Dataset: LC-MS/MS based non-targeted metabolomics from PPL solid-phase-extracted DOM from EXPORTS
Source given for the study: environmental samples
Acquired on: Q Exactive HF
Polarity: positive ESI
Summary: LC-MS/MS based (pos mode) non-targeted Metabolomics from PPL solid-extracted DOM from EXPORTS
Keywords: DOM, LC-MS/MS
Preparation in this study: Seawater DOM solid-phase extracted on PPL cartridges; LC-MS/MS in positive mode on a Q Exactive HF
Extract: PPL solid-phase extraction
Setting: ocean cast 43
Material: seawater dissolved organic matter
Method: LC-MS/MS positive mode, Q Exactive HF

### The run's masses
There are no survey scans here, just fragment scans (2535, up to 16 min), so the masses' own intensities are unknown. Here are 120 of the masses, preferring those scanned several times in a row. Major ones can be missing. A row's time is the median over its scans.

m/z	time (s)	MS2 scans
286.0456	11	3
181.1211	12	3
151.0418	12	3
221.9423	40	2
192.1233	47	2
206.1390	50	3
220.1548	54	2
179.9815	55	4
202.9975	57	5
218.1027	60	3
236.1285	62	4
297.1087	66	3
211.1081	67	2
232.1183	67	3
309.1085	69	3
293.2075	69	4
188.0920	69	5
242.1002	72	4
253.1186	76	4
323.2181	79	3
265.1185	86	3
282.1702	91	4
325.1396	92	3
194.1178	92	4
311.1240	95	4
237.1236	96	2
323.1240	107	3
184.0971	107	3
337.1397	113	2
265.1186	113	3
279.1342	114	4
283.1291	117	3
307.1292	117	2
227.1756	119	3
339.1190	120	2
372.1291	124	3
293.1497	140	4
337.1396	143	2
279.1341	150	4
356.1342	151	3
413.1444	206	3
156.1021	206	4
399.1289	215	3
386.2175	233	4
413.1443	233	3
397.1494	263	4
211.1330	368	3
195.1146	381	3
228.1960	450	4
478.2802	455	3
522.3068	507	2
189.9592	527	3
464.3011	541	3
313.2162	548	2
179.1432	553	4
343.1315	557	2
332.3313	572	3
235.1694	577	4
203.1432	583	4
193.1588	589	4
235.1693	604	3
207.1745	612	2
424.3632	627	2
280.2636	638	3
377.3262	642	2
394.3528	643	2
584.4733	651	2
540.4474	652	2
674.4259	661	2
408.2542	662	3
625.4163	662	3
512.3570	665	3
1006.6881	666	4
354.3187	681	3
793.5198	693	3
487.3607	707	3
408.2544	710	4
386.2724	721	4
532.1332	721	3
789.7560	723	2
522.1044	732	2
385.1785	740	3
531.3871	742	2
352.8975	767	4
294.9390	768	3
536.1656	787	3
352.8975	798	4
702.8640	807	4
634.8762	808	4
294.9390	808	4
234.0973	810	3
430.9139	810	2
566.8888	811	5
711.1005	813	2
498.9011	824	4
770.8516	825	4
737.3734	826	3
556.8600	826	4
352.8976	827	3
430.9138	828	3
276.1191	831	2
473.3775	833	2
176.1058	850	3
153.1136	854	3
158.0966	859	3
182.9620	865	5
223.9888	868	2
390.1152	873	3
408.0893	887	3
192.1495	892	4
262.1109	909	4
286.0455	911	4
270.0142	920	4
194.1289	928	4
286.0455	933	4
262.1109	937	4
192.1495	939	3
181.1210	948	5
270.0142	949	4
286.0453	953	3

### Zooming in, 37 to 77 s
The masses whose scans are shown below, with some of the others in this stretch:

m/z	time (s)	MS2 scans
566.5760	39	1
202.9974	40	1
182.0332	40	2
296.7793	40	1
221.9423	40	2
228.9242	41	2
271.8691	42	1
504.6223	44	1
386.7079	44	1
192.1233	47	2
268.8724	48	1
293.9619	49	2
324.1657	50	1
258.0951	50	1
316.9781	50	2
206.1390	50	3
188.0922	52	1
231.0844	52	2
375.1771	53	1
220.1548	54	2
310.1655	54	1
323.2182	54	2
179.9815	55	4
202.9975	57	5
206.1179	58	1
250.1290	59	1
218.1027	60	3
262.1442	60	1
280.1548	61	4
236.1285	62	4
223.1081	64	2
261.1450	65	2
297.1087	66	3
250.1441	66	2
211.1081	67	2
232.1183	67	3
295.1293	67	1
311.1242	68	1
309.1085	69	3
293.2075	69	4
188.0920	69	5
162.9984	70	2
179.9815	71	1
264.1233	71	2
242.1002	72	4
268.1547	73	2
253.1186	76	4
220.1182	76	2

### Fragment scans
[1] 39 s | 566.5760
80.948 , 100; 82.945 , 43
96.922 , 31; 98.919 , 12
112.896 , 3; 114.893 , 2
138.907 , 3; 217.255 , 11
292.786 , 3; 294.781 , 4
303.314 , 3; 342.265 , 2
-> Reads as inorganic or metal-containing ion.

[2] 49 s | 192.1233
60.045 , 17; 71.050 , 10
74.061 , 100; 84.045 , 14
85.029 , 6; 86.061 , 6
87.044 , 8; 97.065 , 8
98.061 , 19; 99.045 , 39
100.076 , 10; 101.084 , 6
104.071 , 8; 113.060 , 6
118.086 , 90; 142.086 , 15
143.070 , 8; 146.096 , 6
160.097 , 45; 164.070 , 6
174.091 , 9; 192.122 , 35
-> Ion C8H18NO4+, likely [M+H]+ of C8H17NO4; structure open.
Peaks: m/z 192.122 precursor | m/z 160.097 C7H14NO3+ (loss of CH4O) | m/z 143.070 C7H11O3+ | m/z 142.086 C7H12NO2+ | m/z 118.086 C5H12NO2+ (loss of C3H6O2) | m/z 113.060 C6H9O2+ | m/z 104.071 C4H10NO2+ (loss of C4H8O2) | m/z 100.076 C5H10NO+ (loss of C3H8O3) | m/z 99.045 C5H7O2+ | m/z 98.061 C5H8NO+ | m/z 97.065 C6H9O+ | m/z 87.044 C4H7O2+ (loss of C4H11NO2) | m/z 86.061 C4H8NO+ (loss of C4H10O3) | m/z 85.029 C4H5O2+ | m/z 84.045 C4H6NO+ | m/z 74.061 C3H8NO+ (loss of C5H10O3) | m/z 71.050 C4H7O+ (loss of C4H11NO3) | m/z 60.045 C2H6NO+ (loss of C6H12O3)

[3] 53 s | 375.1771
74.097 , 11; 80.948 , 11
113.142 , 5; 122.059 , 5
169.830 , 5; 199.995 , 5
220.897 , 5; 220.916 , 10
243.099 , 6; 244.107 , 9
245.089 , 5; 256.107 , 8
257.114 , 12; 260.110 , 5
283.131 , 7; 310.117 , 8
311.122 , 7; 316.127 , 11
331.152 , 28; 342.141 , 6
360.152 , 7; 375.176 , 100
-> Ion C16H27N2O8+, likely [M+H]+ of C16H26N2O8; structure open. This scan alone may not settle the call.
Peaks: m/z 375.176 precursor | m/z 331.152 C14H23N2O7+ (loss of C2H4O) | m/z 316.127 C13H20N2O7+• | m/z 310.117 C14H18N2O6+• | m/z 283.131 C13H19N2O5+ (loss of C3H8O3) | m/z 257.114 C11H17N2O5+ (loss of C5H10O3) | m/z 256.107 C11H16N2O5+• | m/z 244.107 C10H16N2O5+• | m/z 243.099 C10H15N2O5+ (loss of C6H12O3) | m/z 199.995 C7H4O7+• | m/z 74.097 C4H12N+

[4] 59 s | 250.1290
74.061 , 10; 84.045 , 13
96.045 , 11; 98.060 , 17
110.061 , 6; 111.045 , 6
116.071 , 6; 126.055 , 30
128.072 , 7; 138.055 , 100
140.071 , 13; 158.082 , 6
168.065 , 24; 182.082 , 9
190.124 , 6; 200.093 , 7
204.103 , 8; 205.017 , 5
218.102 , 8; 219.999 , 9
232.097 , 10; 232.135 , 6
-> Ion C10H20NO6+, likely [M+H]+ of C10H19NO6; structure open.
Peaks: m/z 200.093 C9H14NO4+ | m/z 182.082 C9H12NO3+ | m/z 168.065 C8H10NO3+ | m/z 158.082 C7H12NO3+ (loss of C3H8O3) | m/z 140.071 C7H10NO2+ | m/z 138.055 C7H8NO2+ | m/z 128.072 C6H10NO2+ (loss of C4H10O4) | m/z 126.055 C6H8NO2+ | m/z 116.071 C5H10NO2+ (loss of C5H10O4) | m/z 111.045 C6H7O2+ | m/z 110.061 C6H8NO+ | m/z 98.060 C5H8NO+ (loss of C5H12O5) | m/z 96.045 C5H6NO+ | m/z 84.045 C4H6NO+ (loss of C6H14O5) | m/z 74.061 C3H8NO+ (loss of C7H12O5)

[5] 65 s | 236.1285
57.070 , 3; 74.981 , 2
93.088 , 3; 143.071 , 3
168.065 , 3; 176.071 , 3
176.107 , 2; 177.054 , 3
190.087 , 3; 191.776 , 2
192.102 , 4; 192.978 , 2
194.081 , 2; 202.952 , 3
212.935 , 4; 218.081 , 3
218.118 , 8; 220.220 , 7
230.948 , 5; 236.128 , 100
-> Tentative composition C13H18NO3+.

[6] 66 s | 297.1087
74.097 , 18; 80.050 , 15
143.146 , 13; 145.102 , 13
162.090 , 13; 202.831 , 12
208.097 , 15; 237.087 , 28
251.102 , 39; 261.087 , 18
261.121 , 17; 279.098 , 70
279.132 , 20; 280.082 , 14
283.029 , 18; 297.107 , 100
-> Ion C13H17N2O6+, likely [M+H]+ of C13H16N2O6; structure open. This scan alone may not settle the call.
Peaks: m/z 297.107 precursor | m/z 280.082 C13H14NO6+ (loss of NH3) | m/z 279.098 C13H15N2O5+ (loss of H2O) | m/z 261.087 C13H13N2O4+ (loss of 2 H2O) | m/z 208.097 C11H14NO3+ (loss of C2H3NO3) | m/z 145.102 C11H13+ (loss of C2H4N2O6) | m/z 80.050 C5H6N+ | m/z 74.097 C4H12N+
Chance of each structure for C13H16N2O6 [M+H]+: NC(Cc1ccc(O)cc1C(=O)C(N)CC(=O)O)C(=O)O, p=0.07 | O=C(O)CCCN=CC=C1C=C(C(=O)O)NC(C(=O)O)C1, p=0.05 | O=C(O)CC12OC3C=CCCNC3C1C(=O)NC2C(=O)O, p=0.03 | Aspartyltyrosine, NC(CC(=O)O)C(=O)NC(Cc1ccc(O)cc1)C(=O)O, p=0.03 | not listed, p=0.82

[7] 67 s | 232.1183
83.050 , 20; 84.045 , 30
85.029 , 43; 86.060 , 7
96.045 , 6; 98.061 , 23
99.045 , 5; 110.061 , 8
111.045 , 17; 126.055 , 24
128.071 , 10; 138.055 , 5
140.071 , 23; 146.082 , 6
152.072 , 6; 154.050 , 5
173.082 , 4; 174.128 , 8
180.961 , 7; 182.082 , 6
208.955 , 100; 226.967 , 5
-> Tentative composition C10H18NO5+. This spectrum alone may not be enough to confirm it.
Peaks: m/z 182.082 C9H12NO3+ | m/z 173.082 C8H13O4+ (loss of C2H5NO) | m/z 154.050 C7H8NO3+ | m/z 152.072 C8H10NO2+ | m/z 146.082 C6H12NO3+ (loss of C4H6O2) | m/z 140.071 C7H10NO2+ (loss of C3H8O3) | m/z 138.055 C7H8NO2+ | m/z 128.071 C6H10NO2+ (loss of C4H8O3) | m/z 126.055 C6H8NO2+ (loss of C4H10O3) | m/z 111.045 C6H7O2+ (loss of C4H11NO3) | m/z 110.061 C6H8NO+ (loss of C4H10O4) | m/z 99.045 C5H7O2+ (loss of C5H11NO3) | m/z 98.061 C5H8NO+ (loss of C5H10O4) | m/z 96.045 C5H6NO+ (loss of C5H12O4) | m/z 86.060 C4H8NO+ (loss of C6H10O4) | m/z 85.029 C4H5O2+ (loss of C6H13NO3) | m/z 84.045 C4H6NO+ (loss of C6H12O4) | m/z 83.050 C5H7O+ (loss of C5H11NO4)

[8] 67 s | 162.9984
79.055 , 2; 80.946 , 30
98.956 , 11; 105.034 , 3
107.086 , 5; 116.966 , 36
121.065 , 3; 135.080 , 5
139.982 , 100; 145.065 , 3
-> Reads as inorganic or metal-containing ion.

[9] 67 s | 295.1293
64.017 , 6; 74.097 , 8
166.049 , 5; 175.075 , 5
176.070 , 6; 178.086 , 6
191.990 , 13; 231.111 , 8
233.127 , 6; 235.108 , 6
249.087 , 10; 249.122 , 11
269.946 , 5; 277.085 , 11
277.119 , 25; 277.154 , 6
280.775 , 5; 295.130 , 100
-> Tentative composition C14H19N2O5+.

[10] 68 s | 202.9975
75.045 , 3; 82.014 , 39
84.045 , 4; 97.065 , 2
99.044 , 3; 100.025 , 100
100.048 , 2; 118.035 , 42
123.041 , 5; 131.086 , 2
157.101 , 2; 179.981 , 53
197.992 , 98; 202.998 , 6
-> Reads as magnesium adduct ion (MgC4H7N2O4S+).

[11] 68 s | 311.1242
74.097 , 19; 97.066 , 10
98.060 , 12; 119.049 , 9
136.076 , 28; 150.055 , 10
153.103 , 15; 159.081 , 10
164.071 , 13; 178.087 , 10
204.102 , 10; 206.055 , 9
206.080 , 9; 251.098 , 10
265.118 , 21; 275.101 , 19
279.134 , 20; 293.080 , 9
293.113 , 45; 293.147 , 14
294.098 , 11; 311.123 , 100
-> Precursor loses NH3 to 294.098. Low-mass fragments fit 153.103 C8H13N2O+, 150.055 C8H8NO2+, 136.076 C8H10NO+, 98.060 C5H8NO+, 74.097 C4H12N+. Commonly read as 136.076 (tyrosine immonium), though other structures fit.

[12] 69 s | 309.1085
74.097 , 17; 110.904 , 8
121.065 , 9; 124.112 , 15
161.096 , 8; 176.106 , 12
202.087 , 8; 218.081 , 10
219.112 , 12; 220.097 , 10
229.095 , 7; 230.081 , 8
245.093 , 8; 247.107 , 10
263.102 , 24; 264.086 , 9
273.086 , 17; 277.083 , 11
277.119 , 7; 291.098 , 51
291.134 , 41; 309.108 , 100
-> Ion C14H17N2O6+, likely [M+H]+ of C14H16N2O6; structure open.

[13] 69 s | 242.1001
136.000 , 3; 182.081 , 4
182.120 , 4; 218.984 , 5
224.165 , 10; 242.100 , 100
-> Composition C9H17NNaO5+; not identified further. This ion alone may not settle the call.

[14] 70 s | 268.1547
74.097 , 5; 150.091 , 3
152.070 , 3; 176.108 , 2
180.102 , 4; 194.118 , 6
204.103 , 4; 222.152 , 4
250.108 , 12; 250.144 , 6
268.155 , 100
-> Tentative composition C14H22NO4+.
Peaks: m/z 268.155 precursor | m/z 250.144 C14H20NO3+ (loss of H2O) | m/z 204.103 C12H14NO2+ | m/z 194.118 C11H16NO2+ (loss of C3H6O2) | m/z 180.102 C10H14NO2+ (loss of C4H8O2) | m/z 176.108 C11H14NO+ (loss of C3H8O3) | m/z 152.070 C8H10NO2+ (loss of C6H12O2) | m/z 74.097 C4H12N+ (loss of C10H10O4)
Chance of each structure for C14H21NO4 [M+H]+: ethyl 2-[4-[bis(2-hydroxyethyl)amino]phenyl]acetate, CCOC(=O)Cc1ccc(N(CCO)CCO)cc1, p=0.20 | O=C(O)CCCCCN1C(=O)C2CCCCC2C1=O, p=0.03 | not listed, p=0.77

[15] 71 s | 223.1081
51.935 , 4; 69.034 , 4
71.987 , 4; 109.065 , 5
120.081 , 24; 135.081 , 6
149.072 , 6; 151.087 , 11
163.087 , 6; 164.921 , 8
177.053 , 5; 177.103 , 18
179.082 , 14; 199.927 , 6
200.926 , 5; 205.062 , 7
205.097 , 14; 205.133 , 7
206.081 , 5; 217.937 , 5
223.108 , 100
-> Ion C11H15N2O3+, likely [M+H]+ of C11H14N2O3; structure open.
Peaks: m/z 223.108 precursor | m/z 205.097 C11H13N2O2+ (loss of H2O) | m/z 179.082 C9H11N2O2+ (loss of C2H4O) | m/z 177.103 C10H13N2O+ (loss of CH2O2) | m/z 163.087 C9H11N2O+ (loss of C2H4O2) | m/z 151.087 C8H11N2O+ (loss of C3H4O2) | m/z 149.072 C8H9N2O+ (loss of C3H6O2) | m/z 135.081 C9H11O+ (loss of C2H4N2O2) | m/z 120.081 C8H10N+ (loss of C3H5NO3) | m/z 109.065 C7H9O+ (loss of C4H6N2O2) | m/z 69.034 C4H5O+ (loss of C7H10N2O2)

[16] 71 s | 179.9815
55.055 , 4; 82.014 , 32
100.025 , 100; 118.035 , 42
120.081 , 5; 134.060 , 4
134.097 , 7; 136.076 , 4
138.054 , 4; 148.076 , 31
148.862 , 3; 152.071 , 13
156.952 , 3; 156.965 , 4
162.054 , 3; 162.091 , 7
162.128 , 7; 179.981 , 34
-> Precursor loses SO3 to 100.025.

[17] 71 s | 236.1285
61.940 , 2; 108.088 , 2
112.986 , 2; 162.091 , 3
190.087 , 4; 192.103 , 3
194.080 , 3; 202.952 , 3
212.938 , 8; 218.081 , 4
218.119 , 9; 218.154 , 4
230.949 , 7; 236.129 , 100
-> Composition C13H18NO3+; not identified further. This scan alone may not settle the call.

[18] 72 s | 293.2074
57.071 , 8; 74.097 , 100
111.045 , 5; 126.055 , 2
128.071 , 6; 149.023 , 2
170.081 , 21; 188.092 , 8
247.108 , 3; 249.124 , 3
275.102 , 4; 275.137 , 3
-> Tentative composition C13H29N2O5+. This ion alone may not settle the call.
Peaks: m/z 128.071 C6H10NO2+ | m/z 111.045 C6H7O2+ | m/z 74.097 C4H12N+ | m/z 57.071 C4H9+

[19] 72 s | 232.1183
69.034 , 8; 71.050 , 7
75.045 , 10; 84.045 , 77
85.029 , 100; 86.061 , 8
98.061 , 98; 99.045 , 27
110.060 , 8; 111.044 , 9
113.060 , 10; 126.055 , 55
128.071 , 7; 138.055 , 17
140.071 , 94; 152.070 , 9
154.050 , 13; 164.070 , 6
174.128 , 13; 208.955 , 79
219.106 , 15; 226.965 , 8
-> Tentative composition C10H18NO5+.
Peaks: m/z 154.050 C7H8NO3+ | m/z 152.070 C8H10NO2+ | m/z 140.071 C7H10NO2+ (loss of C3H8O3) | m/z 138.055 C7H8NO2+ | m/z 128.071 C6H10NO2+ (loss of C4H8O3) | m/z 126.055 C6H8NO2+ (loss of C4H10O3) | m/z 113.060 C6H9O2+ (loss of C4H9NO3) | m/z 111.044 C6H7O2+ (loss of C4H11NO3) | m/z 110.060 C6H8NO+ (loss of C4H10O4) | m/z 99.045 C5H7O2+ (loss of C5H11NO3) | m/z 98.061 C5H8NO+ (loss of C5H10O4) | m/z 86.061 C4H8NO+ (loss of C6H10O4) | m/z 85.029 C4H5O2+ (loss of C6H13NO3) | m/z 84.045 C4H6NO+ (loss of C6H12O4) | m/z 75.045 C3H7O2+ (loss of C7H11NO3) | m/z 71.050 C4H7O+ (loss of C6H11NO4) | m/z 69.034 C4H5O+ (loss of C6H13NO4)

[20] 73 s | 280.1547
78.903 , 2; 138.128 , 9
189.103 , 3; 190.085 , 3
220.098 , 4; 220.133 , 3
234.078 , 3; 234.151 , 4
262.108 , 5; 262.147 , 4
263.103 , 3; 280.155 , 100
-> Tentative composition C15H22NO4+.

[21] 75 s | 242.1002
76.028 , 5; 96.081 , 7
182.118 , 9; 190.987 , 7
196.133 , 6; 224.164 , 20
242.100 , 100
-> Composition C9H17NNaO5+; not identified further. This ion alone may not settle the call.

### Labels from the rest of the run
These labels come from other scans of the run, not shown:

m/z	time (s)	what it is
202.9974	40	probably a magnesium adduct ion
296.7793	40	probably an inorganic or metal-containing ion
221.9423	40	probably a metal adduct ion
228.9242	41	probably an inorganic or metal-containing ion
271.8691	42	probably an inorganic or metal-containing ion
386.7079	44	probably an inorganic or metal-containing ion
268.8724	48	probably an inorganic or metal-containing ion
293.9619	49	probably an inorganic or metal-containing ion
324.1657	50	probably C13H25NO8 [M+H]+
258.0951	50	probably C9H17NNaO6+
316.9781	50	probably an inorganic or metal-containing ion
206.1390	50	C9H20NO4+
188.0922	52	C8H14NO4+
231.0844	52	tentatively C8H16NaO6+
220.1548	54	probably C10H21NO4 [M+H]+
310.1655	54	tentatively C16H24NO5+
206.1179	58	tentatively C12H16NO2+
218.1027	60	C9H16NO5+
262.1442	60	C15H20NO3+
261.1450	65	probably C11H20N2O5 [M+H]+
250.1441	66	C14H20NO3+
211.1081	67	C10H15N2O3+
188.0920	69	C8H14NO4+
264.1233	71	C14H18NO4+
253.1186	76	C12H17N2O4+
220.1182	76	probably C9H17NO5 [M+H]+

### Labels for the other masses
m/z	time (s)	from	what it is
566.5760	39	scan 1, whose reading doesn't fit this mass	unknown
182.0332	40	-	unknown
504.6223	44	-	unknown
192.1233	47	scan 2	probably C8H17NO4 [M+H]+
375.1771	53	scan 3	probably C16H26N2O8 [M+H]+
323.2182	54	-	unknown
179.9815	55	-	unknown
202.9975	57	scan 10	probably a magnesium adduct ion
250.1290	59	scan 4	probably C10H19NO6 [M+H]+
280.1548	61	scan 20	tentatively C15H22NO4+
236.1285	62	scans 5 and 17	tentatively C13H18NO3+
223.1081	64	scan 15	probably C11H14N2O3 [M+H]+
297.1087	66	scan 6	probably C13H16N2O6 [M+H]+
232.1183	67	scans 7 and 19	tentatively C10H18NO5+
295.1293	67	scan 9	tentatively C14H19N2O5+
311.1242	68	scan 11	unknown
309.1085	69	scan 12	probably C14H16N2O6 [M+H]+
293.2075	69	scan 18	tentatively C13H29N2O5+
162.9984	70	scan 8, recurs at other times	probably an inorganic or metal-containing ion (perhaps background, or a peak's tail)
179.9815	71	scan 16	unknown
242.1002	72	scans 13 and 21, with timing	probably [M+Na]+ of the molecule that gives 220.1182 (C9H17NO5)
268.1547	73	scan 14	tentatively C14H22NO4+

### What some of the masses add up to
- At 76 s, 2 masses probably come from one molecule, C9H17NO5: 220.1182 [M+H]+ and 242.1002 [M+Na]+.